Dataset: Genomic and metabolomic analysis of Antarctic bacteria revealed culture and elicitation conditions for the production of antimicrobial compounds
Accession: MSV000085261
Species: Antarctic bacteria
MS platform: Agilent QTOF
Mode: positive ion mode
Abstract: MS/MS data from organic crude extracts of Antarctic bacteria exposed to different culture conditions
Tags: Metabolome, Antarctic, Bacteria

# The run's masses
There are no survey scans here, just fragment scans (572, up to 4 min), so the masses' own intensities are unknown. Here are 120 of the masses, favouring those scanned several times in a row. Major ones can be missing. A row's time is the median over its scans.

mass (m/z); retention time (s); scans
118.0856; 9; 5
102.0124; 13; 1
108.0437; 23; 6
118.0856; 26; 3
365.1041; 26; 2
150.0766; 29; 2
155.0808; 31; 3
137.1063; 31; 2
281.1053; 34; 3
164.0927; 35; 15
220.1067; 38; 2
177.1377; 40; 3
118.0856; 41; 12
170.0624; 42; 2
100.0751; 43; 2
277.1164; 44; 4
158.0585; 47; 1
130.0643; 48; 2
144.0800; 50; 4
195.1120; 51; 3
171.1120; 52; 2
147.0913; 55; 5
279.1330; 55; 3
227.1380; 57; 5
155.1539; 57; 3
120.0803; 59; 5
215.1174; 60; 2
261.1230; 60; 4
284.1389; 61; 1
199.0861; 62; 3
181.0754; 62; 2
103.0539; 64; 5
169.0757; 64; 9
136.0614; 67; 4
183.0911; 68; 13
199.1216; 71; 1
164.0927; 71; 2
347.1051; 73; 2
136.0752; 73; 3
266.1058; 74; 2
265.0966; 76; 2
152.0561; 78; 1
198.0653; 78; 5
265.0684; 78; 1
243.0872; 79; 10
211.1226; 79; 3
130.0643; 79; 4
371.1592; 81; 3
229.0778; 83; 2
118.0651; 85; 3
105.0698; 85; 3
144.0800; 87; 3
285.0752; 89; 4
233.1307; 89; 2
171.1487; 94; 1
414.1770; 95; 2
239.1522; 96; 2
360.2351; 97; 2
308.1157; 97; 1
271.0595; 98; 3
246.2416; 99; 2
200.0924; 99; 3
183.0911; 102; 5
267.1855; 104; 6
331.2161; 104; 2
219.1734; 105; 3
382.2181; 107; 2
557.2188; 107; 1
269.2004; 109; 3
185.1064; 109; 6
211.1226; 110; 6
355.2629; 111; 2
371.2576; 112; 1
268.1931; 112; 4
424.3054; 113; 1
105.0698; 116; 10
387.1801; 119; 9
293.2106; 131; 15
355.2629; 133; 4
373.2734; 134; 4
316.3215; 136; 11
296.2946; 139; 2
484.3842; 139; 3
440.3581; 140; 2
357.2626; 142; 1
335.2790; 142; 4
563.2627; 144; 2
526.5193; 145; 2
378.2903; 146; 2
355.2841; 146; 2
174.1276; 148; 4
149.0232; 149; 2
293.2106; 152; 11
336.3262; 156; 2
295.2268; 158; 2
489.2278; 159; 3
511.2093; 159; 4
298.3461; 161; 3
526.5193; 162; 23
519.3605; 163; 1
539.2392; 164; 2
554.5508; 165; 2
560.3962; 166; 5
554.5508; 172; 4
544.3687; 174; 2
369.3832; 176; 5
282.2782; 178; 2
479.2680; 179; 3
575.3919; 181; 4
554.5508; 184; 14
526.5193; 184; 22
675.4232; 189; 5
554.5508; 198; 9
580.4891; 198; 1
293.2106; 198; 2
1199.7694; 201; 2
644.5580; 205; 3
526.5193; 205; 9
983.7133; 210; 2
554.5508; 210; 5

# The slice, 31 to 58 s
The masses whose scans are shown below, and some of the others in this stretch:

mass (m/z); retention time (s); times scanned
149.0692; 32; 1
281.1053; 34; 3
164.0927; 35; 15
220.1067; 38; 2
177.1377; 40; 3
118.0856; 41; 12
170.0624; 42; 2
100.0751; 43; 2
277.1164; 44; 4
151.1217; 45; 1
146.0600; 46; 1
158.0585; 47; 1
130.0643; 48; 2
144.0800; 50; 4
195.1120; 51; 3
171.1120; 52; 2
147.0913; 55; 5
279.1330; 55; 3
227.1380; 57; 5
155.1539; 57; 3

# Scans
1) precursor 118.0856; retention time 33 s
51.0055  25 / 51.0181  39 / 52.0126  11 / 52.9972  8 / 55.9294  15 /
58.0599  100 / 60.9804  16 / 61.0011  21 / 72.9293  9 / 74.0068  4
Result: The ion is C5H12NO2+. A better scan would help confirm this. Some main peaks are unassigned, so the spectrum may be mixed.

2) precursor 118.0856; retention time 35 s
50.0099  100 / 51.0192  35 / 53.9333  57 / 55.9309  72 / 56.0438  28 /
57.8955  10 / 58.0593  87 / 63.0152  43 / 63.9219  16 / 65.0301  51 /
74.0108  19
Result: Best ion formula, uncertain: C5H12NO2+. Some main peaks are unassigned, so the spectrum may be mixed.

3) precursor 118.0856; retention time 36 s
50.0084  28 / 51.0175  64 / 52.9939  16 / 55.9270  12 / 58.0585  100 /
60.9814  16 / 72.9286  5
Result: The ion is C5H12NO2+. A better scan would help confirm this. Some main peaks are unassigned, so the spectrum may be mixed.

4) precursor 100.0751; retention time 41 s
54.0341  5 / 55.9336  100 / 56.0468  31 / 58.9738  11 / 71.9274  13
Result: The ion is C5H10NO+. Some main peaks are unassigned, so the spectrum may be mixed.

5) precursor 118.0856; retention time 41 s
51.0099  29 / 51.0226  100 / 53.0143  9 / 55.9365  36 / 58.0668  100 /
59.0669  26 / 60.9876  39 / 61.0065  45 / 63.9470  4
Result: The ion is C5H12NO2+. A better scan would help confirm this. Some main peaks are unassigned, so the spectrum may be mixed.

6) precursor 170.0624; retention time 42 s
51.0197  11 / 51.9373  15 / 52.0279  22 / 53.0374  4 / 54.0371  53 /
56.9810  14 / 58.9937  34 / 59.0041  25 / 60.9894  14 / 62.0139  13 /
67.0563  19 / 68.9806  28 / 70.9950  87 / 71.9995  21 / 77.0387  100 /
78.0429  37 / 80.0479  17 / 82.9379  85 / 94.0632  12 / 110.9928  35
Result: Best ion formula, uncertain: C8H12NOS+. Some main peaks are unassigned, so the spectrum may be mixed.

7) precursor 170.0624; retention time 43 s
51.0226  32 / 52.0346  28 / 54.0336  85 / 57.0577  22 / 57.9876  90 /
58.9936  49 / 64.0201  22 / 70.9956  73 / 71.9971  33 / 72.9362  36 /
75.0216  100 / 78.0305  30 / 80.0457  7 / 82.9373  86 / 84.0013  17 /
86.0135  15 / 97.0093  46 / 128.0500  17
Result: Likely formula C8H11NOS ([M+H]+, ion C8H12NOS+). A better scan would help confirm this. (p = 0.79).
Peaks:
- 51.0226 C4H3+
- 54.0336 C3H4N+
- 58.9936 C2H3S+
- 64.0201 CH6NS+
- 70.9956 C3H3S+ (loss of C5H9NO)
- 97.0093 C5H5S+ (loss of C3H7NO)

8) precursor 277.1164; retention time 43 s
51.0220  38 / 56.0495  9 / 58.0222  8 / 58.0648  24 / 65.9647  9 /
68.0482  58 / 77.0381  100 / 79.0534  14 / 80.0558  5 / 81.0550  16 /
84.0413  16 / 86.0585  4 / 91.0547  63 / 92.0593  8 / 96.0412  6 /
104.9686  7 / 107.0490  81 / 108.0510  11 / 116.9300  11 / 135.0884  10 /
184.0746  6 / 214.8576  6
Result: Tentatively cyclo(3-Hydroxy-Pro-Tyr), O=C1NC(Cc2ccc(O)cc2)C(=O)N2CC(O)CC12 or a related isomer (C14H16N2O4, [M+H]+). (p = 0.61). Class: Carboxylic acids and derivatives.
Peaks:
- 51.0220 C4H3+
- 56.0495 C3H6N+
- 58.0648 C3H8N+
- 68.0482 C4H6N+
- 77.0381 C6H5+
- 79.0534 C6H7+
- 86.0585 C4H8NO+
- 91.0547 C7H7+
- 107.0490 C7H7O+

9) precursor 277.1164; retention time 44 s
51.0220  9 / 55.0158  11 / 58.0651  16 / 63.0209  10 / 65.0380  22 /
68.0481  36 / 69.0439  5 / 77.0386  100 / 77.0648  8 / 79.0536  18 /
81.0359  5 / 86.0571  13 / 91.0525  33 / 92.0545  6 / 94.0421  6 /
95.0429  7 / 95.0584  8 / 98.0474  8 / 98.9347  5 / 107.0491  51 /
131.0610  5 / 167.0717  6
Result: Tentatively cyclo(3-Hydroxy-Pro-Tyr), O=C1NC(Cc2ccc(O)cc2)C(=O)N2CC(O)CC12 or a related isomer (C14H16N2O4, [M+H]+). (p = 0.61). Class: Carboxylic acids and derivatives.
Peaks:
- 51.0220 C4H3+
- 58.0651 C3H8N+
- 65.0380 C5H5+
- 68.0481 C4H6N+
- 69.0439 C3H5N2+
- 77.0386 C6H5+
- 79.0536 C6H7+
- 91.0525 C7H7+
- 107.0491 C7H7O+
- 131.0610 C8H7N2+

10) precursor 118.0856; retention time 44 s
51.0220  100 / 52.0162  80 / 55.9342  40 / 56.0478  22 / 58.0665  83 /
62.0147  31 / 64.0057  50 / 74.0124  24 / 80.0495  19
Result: The ion is C5H12NO2+.

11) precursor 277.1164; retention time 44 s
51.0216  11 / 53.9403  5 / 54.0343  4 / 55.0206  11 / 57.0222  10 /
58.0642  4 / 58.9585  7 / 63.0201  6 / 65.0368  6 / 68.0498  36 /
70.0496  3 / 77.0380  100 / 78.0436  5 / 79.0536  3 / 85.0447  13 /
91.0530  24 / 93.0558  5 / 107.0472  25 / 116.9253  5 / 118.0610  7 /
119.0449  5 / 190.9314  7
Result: Tentatively cyclo(3-Hydroxy-Pro-Tyr), O=C1NC(Cc2ccc(O)cc2)C(=O)N2CC(O)CC12 or a related isomer (C14H16N2O4, [M+H]+). (p = 0.60). Class: Carboxylic acids and derivatives.
Peaks:
- 51.0216 C4H3+
- 65.0368 C5H5+
- 68.0498 C4H6N+
- 77.0380 C6H5+
- 91.0530 C7H7+
- 107.0472 C7H7O+
- 119.0449 C3H7N2O3+

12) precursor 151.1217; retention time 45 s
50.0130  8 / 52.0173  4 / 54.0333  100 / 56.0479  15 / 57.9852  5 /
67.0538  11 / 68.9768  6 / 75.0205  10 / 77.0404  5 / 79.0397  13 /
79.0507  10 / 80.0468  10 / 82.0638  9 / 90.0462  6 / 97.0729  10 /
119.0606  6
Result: Likely formula C9H14N2 ([M+H]+, ion C9H15N2+). (p = 0.70).
Possible structures for C9H14N2 [M+H]+ (probability):
- 4-methyl-N-[(Z)-prop-2-enylideneamino]pent-1-en-3-imine, C=CC=NN=C(C=C)C(C)C 9%
- N,N'-bis(ethenyl)-N-ethylprop-2-enimidamide, C=CN=C(C=C)N(C=C)CC 7%
- N#CCCN1CC=CCCC1 (in silico) 3%
- something else 81%
Peaks:
- 54.0333 C3H4N+ (loss of C6H11N)
- 56.0479 C3H6N+ (loss of C6H9N)
- 67.0538 C5H7+ (loss of C4H8N2)
- 82.0638 C5H8N+ (loss of C4H7N)

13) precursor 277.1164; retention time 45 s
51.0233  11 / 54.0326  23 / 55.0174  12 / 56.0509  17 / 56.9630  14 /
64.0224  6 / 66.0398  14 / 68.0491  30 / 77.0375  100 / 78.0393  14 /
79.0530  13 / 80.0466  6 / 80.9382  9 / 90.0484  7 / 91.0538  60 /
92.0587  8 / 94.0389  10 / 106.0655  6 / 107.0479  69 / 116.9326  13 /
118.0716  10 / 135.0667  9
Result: Tentatively cyclo(3-Hydroxy-Pro-Tyr), O=C1NC(Cc2ccc(O)cc2)C(=O)N2CC(O)CC12 or a related isomer (C14H16N2O4, [M+H]+). (p = 0.59).
Peaks:
- 51.0233 C4H3+
- 54.0326 C3H4N+
- 55.0174 C3H3O+
- 56.0509 C3H6N+
- 68.0491 C4H6N+
- 77.0375 C6H5+
- 79.0530 C6H7+
- 91.0538 C7H7+
- 106.0655 C7H8N+
- 107.0479 C7H7O+

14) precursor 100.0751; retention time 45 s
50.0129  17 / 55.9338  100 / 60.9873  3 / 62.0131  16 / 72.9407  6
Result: Best ion formula, uncertain: C5H10NO+. Some main peaks are unassigned, so the spectrum may be mixed.

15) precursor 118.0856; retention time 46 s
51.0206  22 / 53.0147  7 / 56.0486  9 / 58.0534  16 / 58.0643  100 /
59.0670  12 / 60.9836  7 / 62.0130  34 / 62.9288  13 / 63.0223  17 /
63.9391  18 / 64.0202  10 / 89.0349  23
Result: The ion is C5H12NO2+. A better scan would help confirm this. Some main peaks are unassigned, so the spectrum may be mixed.

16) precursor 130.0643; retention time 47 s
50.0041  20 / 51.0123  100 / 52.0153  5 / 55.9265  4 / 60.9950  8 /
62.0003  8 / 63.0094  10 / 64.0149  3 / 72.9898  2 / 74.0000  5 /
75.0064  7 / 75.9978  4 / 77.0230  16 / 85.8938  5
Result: Best ion formula, uncertain: C9H8N+. Some main peaks are unassigned, so the spectrum may be mixed.

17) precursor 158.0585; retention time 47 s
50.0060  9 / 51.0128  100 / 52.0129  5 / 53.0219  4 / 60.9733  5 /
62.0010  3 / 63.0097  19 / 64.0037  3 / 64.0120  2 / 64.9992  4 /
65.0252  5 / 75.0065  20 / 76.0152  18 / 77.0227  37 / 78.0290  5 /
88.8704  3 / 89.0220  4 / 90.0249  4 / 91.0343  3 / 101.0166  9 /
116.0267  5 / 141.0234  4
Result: Unknown.

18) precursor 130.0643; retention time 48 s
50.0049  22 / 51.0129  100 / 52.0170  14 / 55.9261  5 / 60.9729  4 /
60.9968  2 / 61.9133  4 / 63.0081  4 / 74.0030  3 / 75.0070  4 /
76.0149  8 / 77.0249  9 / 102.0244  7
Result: Best ion formula, uncertain: C9H8N+. Some main peaks are unassigned, so the spectrum may be mixed.

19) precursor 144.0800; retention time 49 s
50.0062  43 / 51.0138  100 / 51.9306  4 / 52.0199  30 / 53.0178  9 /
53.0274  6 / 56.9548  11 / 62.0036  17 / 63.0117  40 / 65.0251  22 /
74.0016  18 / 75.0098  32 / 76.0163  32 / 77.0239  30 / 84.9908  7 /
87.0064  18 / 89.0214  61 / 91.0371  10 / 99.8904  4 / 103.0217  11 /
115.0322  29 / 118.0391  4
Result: The ion is C10H10N+. A better scan would help confirm this. Some main peaks are unassigned, so the spectrum may be mixed.

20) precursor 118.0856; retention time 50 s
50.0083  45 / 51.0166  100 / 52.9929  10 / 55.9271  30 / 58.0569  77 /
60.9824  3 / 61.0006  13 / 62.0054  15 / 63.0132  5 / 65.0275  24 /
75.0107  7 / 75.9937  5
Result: The ion is C5H12NO2+. Some main peaks are unassigned, so the spectrum may be mixed.

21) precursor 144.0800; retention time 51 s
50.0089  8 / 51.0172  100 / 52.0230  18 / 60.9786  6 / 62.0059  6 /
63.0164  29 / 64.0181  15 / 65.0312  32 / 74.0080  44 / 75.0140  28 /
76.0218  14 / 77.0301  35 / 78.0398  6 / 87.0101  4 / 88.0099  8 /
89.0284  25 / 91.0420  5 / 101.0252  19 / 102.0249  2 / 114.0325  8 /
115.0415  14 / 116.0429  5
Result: The ion is C10H10N+. A better scan would help confirm this. Some main peaks are unassigned, so the spectrum may be mixed.

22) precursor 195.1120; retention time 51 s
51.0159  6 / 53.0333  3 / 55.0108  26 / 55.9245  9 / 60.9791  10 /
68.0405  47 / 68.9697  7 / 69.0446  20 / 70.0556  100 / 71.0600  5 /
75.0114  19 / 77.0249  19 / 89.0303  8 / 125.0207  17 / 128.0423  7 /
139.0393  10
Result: Best ion formula, uncertain: C10H15N2O2+. A better scan would help confirm this. Some main peaks are unassigned, so the spectrum may be mixed.

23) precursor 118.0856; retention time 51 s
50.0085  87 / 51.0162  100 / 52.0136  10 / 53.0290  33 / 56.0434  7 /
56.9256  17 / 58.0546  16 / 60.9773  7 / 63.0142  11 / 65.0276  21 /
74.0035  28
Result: The ion is C5H12NO2+. A better scan would help confirm this. Some main peaks are unassigned, so the spectrum may be mixed.

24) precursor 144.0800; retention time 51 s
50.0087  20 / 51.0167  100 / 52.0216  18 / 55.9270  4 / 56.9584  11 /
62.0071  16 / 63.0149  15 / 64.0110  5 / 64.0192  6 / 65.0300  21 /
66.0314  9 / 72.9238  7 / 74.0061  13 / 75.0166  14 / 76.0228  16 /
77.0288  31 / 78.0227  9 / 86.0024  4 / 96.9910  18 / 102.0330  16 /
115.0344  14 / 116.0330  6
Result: The ion is C10H10N+. A better scan would help confirm this. Some main peaks are unassigned, so the spectrum may be mixed.

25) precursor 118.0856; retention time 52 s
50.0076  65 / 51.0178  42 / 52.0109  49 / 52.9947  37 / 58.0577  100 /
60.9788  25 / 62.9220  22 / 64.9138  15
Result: Best ion formula, uncertain: C5H12NO2+. Some main peaks are unassigned, so the spectrum may be mixed.

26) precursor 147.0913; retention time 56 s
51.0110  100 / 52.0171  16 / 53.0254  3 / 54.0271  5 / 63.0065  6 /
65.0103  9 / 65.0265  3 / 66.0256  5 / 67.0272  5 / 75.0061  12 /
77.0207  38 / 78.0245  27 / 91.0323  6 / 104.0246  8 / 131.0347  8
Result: The ion is C9H11N2+. Another ion of the same compound would help confirm this. (p = 0.94).
Peaks:
- 67.0272 C3H3N2+ (loss of C6H8)

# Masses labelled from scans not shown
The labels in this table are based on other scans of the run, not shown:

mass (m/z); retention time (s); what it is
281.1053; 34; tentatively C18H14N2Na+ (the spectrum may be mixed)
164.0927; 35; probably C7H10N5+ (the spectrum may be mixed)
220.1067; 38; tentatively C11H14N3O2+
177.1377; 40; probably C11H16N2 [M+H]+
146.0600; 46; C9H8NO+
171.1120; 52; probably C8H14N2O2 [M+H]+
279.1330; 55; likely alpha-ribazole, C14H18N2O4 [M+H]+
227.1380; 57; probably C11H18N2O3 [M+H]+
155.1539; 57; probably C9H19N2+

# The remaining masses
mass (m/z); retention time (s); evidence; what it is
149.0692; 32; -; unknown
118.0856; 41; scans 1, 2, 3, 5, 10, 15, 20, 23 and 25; probably C5H12NO2+ (the spectrum may be mixed)
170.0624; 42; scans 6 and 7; probably C8H11NOS [M+H]+
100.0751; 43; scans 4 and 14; probably C5H10NO+ (the spectrum may be mixed)
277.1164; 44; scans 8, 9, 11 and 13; tentatively cyclo(3-Hydroxy-Pro-Tyr) or an isomer, C14H16N2O4 [M+H]+
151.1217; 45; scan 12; probably C9H14N2 [M+H]+
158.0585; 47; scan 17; unknown
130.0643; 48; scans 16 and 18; tentatively C9H8N+ (the spectrum may be mixed)
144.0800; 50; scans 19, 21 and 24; probably C10H10N+ (the spectrum may be mixed)
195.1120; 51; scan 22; tentatively C10H15N2O2+ (the spectrum may be mixed)
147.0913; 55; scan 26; probably C9H11N2+